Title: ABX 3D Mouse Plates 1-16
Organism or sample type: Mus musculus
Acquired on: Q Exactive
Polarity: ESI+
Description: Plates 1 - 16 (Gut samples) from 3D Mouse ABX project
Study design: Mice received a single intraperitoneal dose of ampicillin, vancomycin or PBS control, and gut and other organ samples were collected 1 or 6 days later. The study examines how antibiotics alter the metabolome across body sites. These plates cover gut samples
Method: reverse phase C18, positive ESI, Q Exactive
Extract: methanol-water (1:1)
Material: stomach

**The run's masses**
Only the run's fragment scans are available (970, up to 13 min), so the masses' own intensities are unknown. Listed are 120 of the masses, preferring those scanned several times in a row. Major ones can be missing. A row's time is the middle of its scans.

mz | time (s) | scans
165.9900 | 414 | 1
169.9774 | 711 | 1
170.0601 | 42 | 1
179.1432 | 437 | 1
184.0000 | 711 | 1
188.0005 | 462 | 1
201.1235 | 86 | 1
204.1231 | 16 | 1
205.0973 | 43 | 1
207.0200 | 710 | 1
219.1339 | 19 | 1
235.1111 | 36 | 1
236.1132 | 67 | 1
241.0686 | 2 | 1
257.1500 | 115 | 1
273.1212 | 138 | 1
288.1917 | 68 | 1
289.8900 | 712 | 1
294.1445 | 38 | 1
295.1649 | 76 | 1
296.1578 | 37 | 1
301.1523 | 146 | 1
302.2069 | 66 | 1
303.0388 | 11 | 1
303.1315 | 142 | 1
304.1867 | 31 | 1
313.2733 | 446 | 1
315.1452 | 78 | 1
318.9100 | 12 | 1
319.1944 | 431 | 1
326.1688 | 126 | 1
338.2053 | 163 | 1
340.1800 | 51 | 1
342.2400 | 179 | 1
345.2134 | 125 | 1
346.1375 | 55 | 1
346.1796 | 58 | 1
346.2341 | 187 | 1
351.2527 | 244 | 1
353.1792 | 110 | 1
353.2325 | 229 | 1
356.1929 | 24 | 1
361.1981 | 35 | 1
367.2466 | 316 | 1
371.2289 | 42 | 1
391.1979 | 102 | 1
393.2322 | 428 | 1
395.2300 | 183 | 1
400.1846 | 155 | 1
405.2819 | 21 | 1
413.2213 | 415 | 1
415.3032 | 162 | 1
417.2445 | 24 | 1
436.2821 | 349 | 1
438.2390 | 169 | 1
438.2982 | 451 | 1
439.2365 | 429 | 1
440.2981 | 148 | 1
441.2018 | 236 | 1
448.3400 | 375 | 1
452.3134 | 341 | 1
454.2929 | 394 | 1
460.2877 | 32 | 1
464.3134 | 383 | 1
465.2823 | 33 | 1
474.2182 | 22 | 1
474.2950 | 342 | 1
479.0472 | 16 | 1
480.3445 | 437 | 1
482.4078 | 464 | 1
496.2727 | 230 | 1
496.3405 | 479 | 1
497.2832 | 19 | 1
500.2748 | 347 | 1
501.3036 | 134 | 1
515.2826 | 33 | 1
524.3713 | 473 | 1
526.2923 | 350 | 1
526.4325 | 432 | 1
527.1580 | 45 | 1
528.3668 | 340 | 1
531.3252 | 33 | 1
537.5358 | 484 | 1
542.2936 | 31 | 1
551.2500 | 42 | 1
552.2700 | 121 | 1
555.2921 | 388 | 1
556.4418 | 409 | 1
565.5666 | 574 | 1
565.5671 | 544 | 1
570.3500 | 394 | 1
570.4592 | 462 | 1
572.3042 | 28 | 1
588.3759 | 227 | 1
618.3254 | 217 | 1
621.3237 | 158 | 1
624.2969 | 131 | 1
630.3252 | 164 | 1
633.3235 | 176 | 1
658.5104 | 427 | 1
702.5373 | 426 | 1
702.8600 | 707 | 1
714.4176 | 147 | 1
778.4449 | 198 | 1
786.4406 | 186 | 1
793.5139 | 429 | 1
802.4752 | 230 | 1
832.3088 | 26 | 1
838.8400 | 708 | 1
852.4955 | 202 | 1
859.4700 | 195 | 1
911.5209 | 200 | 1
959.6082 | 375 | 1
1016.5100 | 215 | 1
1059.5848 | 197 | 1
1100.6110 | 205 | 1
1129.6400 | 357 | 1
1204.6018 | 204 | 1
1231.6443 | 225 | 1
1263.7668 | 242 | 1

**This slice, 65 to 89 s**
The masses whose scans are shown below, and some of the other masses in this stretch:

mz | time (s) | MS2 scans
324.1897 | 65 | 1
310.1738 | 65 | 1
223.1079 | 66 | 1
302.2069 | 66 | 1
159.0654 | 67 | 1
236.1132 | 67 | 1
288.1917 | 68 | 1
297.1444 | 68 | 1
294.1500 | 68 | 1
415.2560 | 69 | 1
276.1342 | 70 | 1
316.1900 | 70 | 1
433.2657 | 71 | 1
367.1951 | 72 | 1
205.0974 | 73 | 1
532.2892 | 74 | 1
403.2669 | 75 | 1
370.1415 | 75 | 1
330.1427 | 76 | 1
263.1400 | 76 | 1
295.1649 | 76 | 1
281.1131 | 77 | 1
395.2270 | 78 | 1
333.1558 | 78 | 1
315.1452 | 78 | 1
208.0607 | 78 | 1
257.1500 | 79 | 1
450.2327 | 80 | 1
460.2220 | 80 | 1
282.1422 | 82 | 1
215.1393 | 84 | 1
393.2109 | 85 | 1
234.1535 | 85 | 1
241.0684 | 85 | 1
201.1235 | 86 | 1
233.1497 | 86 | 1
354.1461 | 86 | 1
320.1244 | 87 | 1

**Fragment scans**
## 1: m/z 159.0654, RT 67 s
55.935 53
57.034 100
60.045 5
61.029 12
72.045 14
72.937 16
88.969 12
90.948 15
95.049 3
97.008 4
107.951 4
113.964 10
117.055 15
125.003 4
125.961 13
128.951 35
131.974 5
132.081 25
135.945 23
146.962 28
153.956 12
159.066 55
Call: Ion formula probably C7H11O4+.

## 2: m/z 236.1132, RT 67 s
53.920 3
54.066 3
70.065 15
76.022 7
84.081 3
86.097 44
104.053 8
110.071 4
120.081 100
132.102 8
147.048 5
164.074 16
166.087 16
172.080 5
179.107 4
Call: Composition C9H18NO6+; not identified further. This scan alone may not settle the call.

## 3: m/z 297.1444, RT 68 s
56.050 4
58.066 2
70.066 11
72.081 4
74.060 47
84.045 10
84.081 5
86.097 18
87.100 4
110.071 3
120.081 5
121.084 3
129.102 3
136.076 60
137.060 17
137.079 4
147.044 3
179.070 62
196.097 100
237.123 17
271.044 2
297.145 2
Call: C14H21N2O5+; most likely C14H20N2O5 as [M+H]+. No structure assigned. Likely class: Carboxylic acids and derivatives.
Peak formulas, by exact mass: 70.066 C4H8N+; 72.081 C4H10N+; 74.060 C3H8NO+; 84.045 C4H6NO+; 84.081 C5H10N+; 86.097 C5H12N+; 120.081 C8H10N+; 136.076 C8H10NO+; 137.060 C8H9O2+; 179.070 C10H11O3+; 196.097 C10H14NO3+; 237.123 C12H17N2O3+ (C2H4O2 lost); 297.145 C14H21N2O5+ precursor
Candidates for C14H20N2O5 [M+H]+, with the chance of each: COC(=O)C(Cc1ccc(O)cc1)NC(=O)C(N)C(C)O (in silico): 0.22; none of these: 0.78

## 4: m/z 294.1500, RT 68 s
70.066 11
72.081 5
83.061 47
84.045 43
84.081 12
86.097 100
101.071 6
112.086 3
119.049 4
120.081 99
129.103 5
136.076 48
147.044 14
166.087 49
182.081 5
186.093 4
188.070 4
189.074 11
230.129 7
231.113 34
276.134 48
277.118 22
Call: By mass alone: 136.076 C8H10NO+, 120.081 C8H10N+, 101.071 C4H9N2O+, 86.097 C5H12N+, 84.081 C5H10N+, 84.045 C4H6NO+, 83.061 C4H7N2+, 70.066 C4H8N+. Candidate ion formulas, none certain: C19H20NO2+, score 0.10. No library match.

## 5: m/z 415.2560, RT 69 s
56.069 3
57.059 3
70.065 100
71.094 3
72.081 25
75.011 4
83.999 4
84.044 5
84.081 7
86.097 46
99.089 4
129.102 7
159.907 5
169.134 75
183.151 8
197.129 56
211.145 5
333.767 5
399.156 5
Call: C19H35N4O6+; most likely C19H34N4O6 as [M+H]+. No structure assigned.
Peak formulas, by exact mass: 70.065 C4H8N+; 72.081 C4H10N+; 84.044 C4H6NO+; 84.081 C5H10N+; 86.097 C5H12N+; 129.102 C6H13N2O+; 169.134 C9H17N2O+; 197.129 C10H17N2O2+; 211.145 C11H19N2O2+

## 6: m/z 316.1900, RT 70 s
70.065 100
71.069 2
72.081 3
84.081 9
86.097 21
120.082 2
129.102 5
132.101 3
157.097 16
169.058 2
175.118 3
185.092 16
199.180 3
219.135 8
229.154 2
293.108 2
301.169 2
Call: Candidate ion formulas, none certain: C19H26NO3+, score 0.68. If right, neutral C19H25NO3, [M+H]+. Assuming C19H26NO3+: assigned product ions: 86.097 C5H12N+, 84.081 C5H10N+, 70.065 C4H8N+. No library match.

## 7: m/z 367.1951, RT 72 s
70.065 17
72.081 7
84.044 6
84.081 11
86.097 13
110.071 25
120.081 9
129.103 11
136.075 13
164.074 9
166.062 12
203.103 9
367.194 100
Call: By mass alone: 129.103 C6H13N2O+, 120.081 C8H10N+, 110.071 C5H8N3+, 86.097 C5H12N+, 84.081 C5H10N+, 84.044 C4H6NO+, 72.081 C4H10N+, 70.065 C4H8N+. Formula: undetermined. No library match.

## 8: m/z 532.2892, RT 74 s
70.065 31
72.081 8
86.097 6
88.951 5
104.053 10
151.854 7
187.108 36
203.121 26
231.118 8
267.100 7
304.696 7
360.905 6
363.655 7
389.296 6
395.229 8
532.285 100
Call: By mass alone: 86.097 C5H12N+, 72.081 C4H10N+, 70.065 C4H8N+. Formula: undetermined. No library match.

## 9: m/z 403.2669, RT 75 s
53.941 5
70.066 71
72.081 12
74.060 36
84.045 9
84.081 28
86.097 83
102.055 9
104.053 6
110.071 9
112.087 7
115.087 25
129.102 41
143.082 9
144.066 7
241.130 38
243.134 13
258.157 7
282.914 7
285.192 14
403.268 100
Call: Ion formula probably C17H35N6O5+. Another ion of the same compound would help confirm this.
Peak formulas, by exact mass: 70.066 C4H8N+; 72.081 C4H10N+; 74.060 C3H8NO+; 84.045 C4H6NO+; 84.081 C5H10N+; 86.097 C5H12N+; 102.055 C4H8NO2+; 110.071 C5H8N3+; 112.087 C5H10N3+; 115.087 C5H11N2O+; 129.102 C6H13N2O+; 143.082 C6H11N2O2+; 144.066 C6H10NO3+; 241.130 C10H17N4O3+; 243.134 C11H19N2O4+; 285.192 C13H25N4O3+; 403.268 C17H35N6O5+ precursor

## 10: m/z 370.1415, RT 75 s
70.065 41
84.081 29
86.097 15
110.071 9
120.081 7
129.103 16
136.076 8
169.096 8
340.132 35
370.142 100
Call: Mass differences fit CH2O to 340.132. By mass alone: 136.076 C8H10NO+, 129.103 C6H13N2O+, 120.081 C8H10N+, 110.071 C5H8N3+, 86.097 C5H12N+, 84.081 C5H10N+, 70.065 C4H8N+. Formula: undetermined. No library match.

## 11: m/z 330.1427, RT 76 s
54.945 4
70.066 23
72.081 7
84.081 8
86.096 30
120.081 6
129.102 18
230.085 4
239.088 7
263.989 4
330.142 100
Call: C15H21N3NaO4+; most likely C15H21N3O4 as [M+Na]+. No structure assigned. Another ion of the same compound would help confirm this.
Peak formulas, by exact mass: 70.066 C4H8N+; 72.081 C4H10N+; 84.081 C5H10N+; 86.096 C5H12N+; 120.081 C8H10N+; 129.102 C6H13N2O+; 330.142 C15H21N3NaO4+ precursor

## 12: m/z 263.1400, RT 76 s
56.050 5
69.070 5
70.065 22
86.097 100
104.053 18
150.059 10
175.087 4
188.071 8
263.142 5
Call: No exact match. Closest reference: H-Leu-Phe-OH, CC(C)CC(N)C(=O)NC(Cc1ccccc1)C(=O)O ([M+H]+ 279.1703), shifted by -16.0313 (-CH4). Formula C14H18N2O3, [M+H]+. The link is tentative.
Peak formulas, by exact mass: 56.050 C3H6N+; 69.070 C5H9+; 70.065 C4H8N+; 86.097 C5H12N+; 263.142 C14H19N2O3+ precursor

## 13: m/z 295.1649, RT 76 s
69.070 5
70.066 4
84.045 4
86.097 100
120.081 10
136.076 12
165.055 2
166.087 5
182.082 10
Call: Tentatively H-Leu-Tyr-OH, CC(C)CC(N)C(=O)NC(Cc1ccc(O)cc1)C(=O)O or a related isomer (C15H22N2O4, [M+H]+).
Peak formulas, by exact mass: 69.070 C5H9+; 84.045 C4H6NO+; 86.097 C5H12N+; 120.081 C8H10N+; 136.076 C8H10NO+; 166.087 C9H12NO2+; 182.082 C9H12NO3+

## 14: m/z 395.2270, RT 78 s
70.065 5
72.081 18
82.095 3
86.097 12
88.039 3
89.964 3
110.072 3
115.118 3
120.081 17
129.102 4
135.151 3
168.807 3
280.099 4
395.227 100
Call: By mass alone: 129.102 C6H13N2O+, 120.081 C8H10N+, 88.039 C3H6NO2+, 86.097 C5H12N+, 72.081 C4H10N+, 70.065 C4H8N+. Formula: undetermined. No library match.

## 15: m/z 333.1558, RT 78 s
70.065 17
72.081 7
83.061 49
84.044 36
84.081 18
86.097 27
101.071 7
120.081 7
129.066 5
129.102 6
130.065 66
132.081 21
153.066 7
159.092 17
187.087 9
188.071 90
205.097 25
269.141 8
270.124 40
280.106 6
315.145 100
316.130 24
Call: Tentatively Glutaminyl-tryptophan, NC(=O)CCC(N)C(=O)NC(Cc1c[nH]c2ccccc12)C(=O)O or a related isomer (C16H20N4O4, [M+H]+). Likely class: Carboxylic acids and derivatives.
Peak formulas, by exact mass: 70.065 C4H8N+; 72.081 C4H10N+; 83.061 C4H7N2+; 84.044 C4H6NO+; 84.081 C5H10N+; 86.097 C5H12N+; 101.071 C4H9N2O+; 120.081 C8H10N+; 129.066 C5H9N2O2+; 129.102 C6H13N2O+; 130.065 C9H8N+; 132.081 C9H10N+; 153.066 C7H9N2O2+; 159.092 C10H11N2+; 187.087 C11H11N2O+; 188.071 C11H10NO2+; 205.097 C11H13N2O2+; 269.141 C15H17N4O+ (CH2O2 + H2O lost); 270.124 C15H16N3O2+ (CH5NO2 lost); 315.145 C16H19N4O3+ (H2O lost); 316.130 C16H18N3O4+ (NH3 lost)

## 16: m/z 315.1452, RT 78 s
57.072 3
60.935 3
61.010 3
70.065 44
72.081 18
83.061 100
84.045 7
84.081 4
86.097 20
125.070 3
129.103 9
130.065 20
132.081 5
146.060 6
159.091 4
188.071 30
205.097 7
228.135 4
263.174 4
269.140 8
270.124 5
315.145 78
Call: Appears at about the same time as scan 15, and together they fit one molecule, C16H20N4O4, as [M+H]+ there and [M+H-H2O]+ here. That would make the ion C16H19N4O3+.
Peak formulas, by exact mass: 70.065 C4H8N+; 72.081 C4H10N+; 83.061 C4H7N2+; 84.045 C4H6NO+; 84.081 C5H10N+; 86.097 C5H12N+; 129.103 C6H13N2O+; 130.065 C9H8N+; 132.081 C9H10N+; 146.060 C9H8NO+; 188.071 C11H10NO2+; 205.097 C11H13N2O2+; 269.140 C15H17N4O+ (CH2O2 lost); 270.124 C15H16N3O2+ (CH3NO lost); 315.145 C16H19N4O3+ precursor
Candidates, with the chance of each: Glutaminyl-tryptophan, NC(=O)CCC(N)C(=O)NC(Cc1c[nH]c2ccccc12)C(=O)O as [M+H-H2O]+: 0.15; NC1=NC(C(=O)NC(Cc2c[nH]c3ccccc23)C(=O)O)CC1 as [M+H]+ (in silico): 0.11; none of these: 0.74

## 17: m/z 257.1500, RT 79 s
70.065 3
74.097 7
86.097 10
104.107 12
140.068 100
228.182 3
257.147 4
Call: By mass alone: 104.107 C5H14NO+, 86.097 C5H12N+, 74.097 C4H12N+. Formula: undetermined. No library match.

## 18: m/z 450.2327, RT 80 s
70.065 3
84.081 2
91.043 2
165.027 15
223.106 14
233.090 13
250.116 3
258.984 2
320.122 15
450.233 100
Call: By mass alone: 84.081 C5H10N+, 70.065 C4H8N+. Formula: undetermined. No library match.

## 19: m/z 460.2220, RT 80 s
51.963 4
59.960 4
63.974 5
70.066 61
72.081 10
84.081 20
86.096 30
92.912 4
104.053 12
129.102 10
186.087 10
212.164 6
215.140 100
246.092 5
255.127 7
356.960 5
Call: C19H34N5O6S+; most likely C19H33N5O6S as [M+H]+. No structure assigned.
Peak formulas, by exact mass: 70.066 C4H8N+; 72.081 C4H10N+; 84.081 C5H10N+; 86.096 C5H12N+; 104.053 C4H10NS+; 129.102 C6H13N2O+; 186.087 C7H12N3O3+; 212.164 C12H22NO2+; 215.140 C10H19N2O3+
Candidates for C19H33N5O6S [M+H]+, with the chance of each: CSCCC(N)C(=O)NC(CC(N)=O)C(=O)N1CCCC1C(=O)NC(C(=O)O)C(C)C (in silico): 0.14; none of these: 0.86

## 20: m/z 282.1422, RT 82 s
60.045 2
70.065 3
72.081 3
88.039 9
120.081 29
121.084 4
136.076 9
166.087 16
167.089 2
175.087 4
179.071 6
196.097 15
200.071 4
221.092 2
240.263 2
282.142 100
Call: By mass alone: 88.039 C3H6NO2+, 72.081 C4H10N+, 70.065 C4H8N+, 60.045 C2H6NO+. Candidate ion formulas, none certain: C11H21N3NaO4+, score 0.11. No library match.

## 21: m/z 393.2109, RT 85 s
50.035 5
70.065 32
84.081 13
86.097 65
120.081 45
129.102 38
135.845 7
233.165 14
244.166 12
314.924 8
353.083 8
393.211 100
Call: Ion formula probably C17H30N4NaO5+. Another ion of the same compound would help confirm this.
Peak formulas, by exact mass: 70.065 C4H8N+; 84.081 C5H10N+; 86.097 C5H12N+; 120.081 C8H10N+; 129.102 C6H13N2O+; 233.165 C14H21N2O+; 244.166 C11H22N3O3+; 393.211 C17H30N4NaO5+ precursor

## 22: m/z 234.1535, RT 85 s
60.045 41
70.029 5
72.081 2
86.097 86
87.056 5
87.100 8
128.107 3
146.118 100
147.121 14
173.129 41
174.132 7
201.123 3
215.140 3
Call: C10H21N2O4+; most likely C10H20N2O4 as [M+H]+. No structure assigned. Likely class: Carboxylic acids and derivatives. What was isolated is the M+1 isotope of that ion.

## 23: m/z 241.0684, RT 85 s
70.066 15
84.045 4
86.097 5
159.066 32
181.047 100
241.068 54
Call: Mass differences fit C2H4O2 to 181.047. By mass alone: 159.066 C7H11O4+, 70.066 C4H8N+. Formula: undetermined. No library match.

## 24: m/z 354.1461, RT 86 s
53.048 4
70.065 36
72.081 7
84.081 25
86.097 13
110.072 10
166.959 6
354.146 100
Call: Ion formula probably C19H20N3O4+.
Peak formulas, by exact mass: 70.065 C4H8N+; 72.081 C4H10N+; 84.081 C5H10N+; 86.097 C5H12N+; 110.072 C5H8N3+; 354.146 C19H20N3O4+ precursor

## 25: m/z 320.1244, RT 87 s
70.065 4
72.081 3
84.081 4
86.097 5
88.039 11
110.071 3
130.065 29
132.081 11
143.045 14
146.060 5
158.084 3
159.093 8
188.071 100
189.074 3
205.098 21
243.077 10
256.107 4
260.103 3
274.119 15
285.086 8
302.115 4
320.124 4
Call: [M+H]+ of C15H17N3O5; probably aspartyltryptophan, NC(CC(=O)O)C(=O)NC(Cc1c[nH]c2ccccc12)C(=O)O or a near isomer.
Peak formulas, by exact mass: 70.065 C4H8N+; 84.081 C5H10N+; 86.097 C5H12N+; 88.039 C3H6NO2+; 130.065 C9H8N+; 132.081 C9H10N+; 143.045 C5H7N2O3+; 146.060 C9H8NO+; 159.093 C10H11N2+; 188.071 C11H10NO2+; 205.098 C11H13N2O2+; 243.077 C13H11N2O3+ (C2H7NO2 lost); 274.119 C14H16N3O3+ (CH2O2 lost); 285.086 C15H13N2O4+ (H2O + NH3 lost); 320.124 C15H18N3O5+ precursor

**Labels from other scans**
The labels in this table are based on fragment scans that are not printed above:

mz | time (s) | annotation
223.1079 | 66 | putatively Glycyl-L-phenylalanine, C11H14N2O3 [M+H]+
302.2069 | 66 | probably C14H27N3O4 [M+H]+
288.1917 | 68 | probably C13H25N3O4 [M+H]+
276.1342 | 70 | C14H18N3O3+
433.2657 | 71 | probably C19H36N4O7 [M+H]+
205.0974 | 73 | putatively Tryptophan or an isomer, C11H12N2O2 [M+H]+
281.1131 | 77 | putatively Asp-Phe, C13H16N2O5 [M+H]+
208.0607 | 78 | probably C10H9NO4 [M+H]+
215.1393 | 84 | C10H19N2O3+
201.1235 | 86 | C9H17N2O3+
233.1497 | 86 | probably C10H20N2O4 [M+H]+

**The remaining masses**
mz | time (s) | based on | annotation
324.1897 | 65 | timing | probably [M+Na]+ of the molecule that gives 302.2069 (C14H27N3O4)
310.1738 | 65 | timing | probably [M+Na]+ of the molecule that gives 288.1917 (C13H25N3O4)
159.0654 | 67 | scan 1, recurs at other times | tentatively C7H11O4+ (perhaps background, or a peak's tail)
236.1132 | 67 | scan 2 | probably C9H18NO6+
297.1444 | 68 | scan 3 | probably C14H20N2O5 [M+H]+
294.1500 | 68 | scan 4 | unknown
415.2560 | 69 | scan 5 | probably C19H34N4O6 [M+H]+
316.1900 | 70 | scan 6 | unknown
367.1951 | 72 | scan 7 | unknown
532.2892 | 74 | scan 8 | unknown
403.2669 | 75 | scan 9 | tentatively C17H35N6O5+
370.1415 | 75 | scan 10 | unknown
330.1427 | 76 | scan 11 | probably C15H21N3O4 [M+Na]+
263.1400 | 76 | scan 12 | probably C14H18N2O3 [M+H]+
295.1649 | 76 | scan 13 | tentatively H-Leu-Tyr-OH or an isomer, C15H22N2O4 [M+H]+
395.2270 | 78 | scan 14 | unknown
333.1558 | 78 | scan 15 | tentatively Glutaminyl-tryptophan or an isomer, C16H20N4O4 [M+H]+
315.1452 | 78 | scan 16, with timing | probably [M+H-H2O]+ of the molecule that gives 333.1558 (tentatively Glutaminyl-tryptophan or an isomer)
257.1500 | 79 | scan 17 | unknown
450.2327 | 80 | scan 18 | unknown
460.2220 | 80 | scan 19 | probably C19H33N5O6S [M+H]+
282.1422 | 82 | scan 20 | unknown
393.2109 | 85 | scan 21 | tentatively C17H30N4NaO5+
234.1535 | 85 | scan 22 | perhaps an isotope peak of C10H21N2O4+
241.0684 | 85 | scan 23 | unknown
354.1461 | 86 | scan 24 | tentatively C19H20N3O4+
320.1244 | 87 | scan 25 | likely aspartyltryptophan or an isomer, C15H17N3O5 [M+H]+

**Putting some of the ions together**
- At 66 s, 2 masses probably come from one molecule, C14H27N3O4: 302.2069 [M+H]+ and 324.1897 [M+Na]+.
- At 68 s, 2 masses probably come from one molecule, C13H25N3O4: 288.1917 [M+H]+ and 310.1738 [M+Na]+.
- At 78 s, 2 masses probably come from one molecule, tentatively Glutaminyl-tryptophan or an isomer (C16H20N4O4): 333.1558 [M+H]+ and 315.1452 [M+H-H2O]+.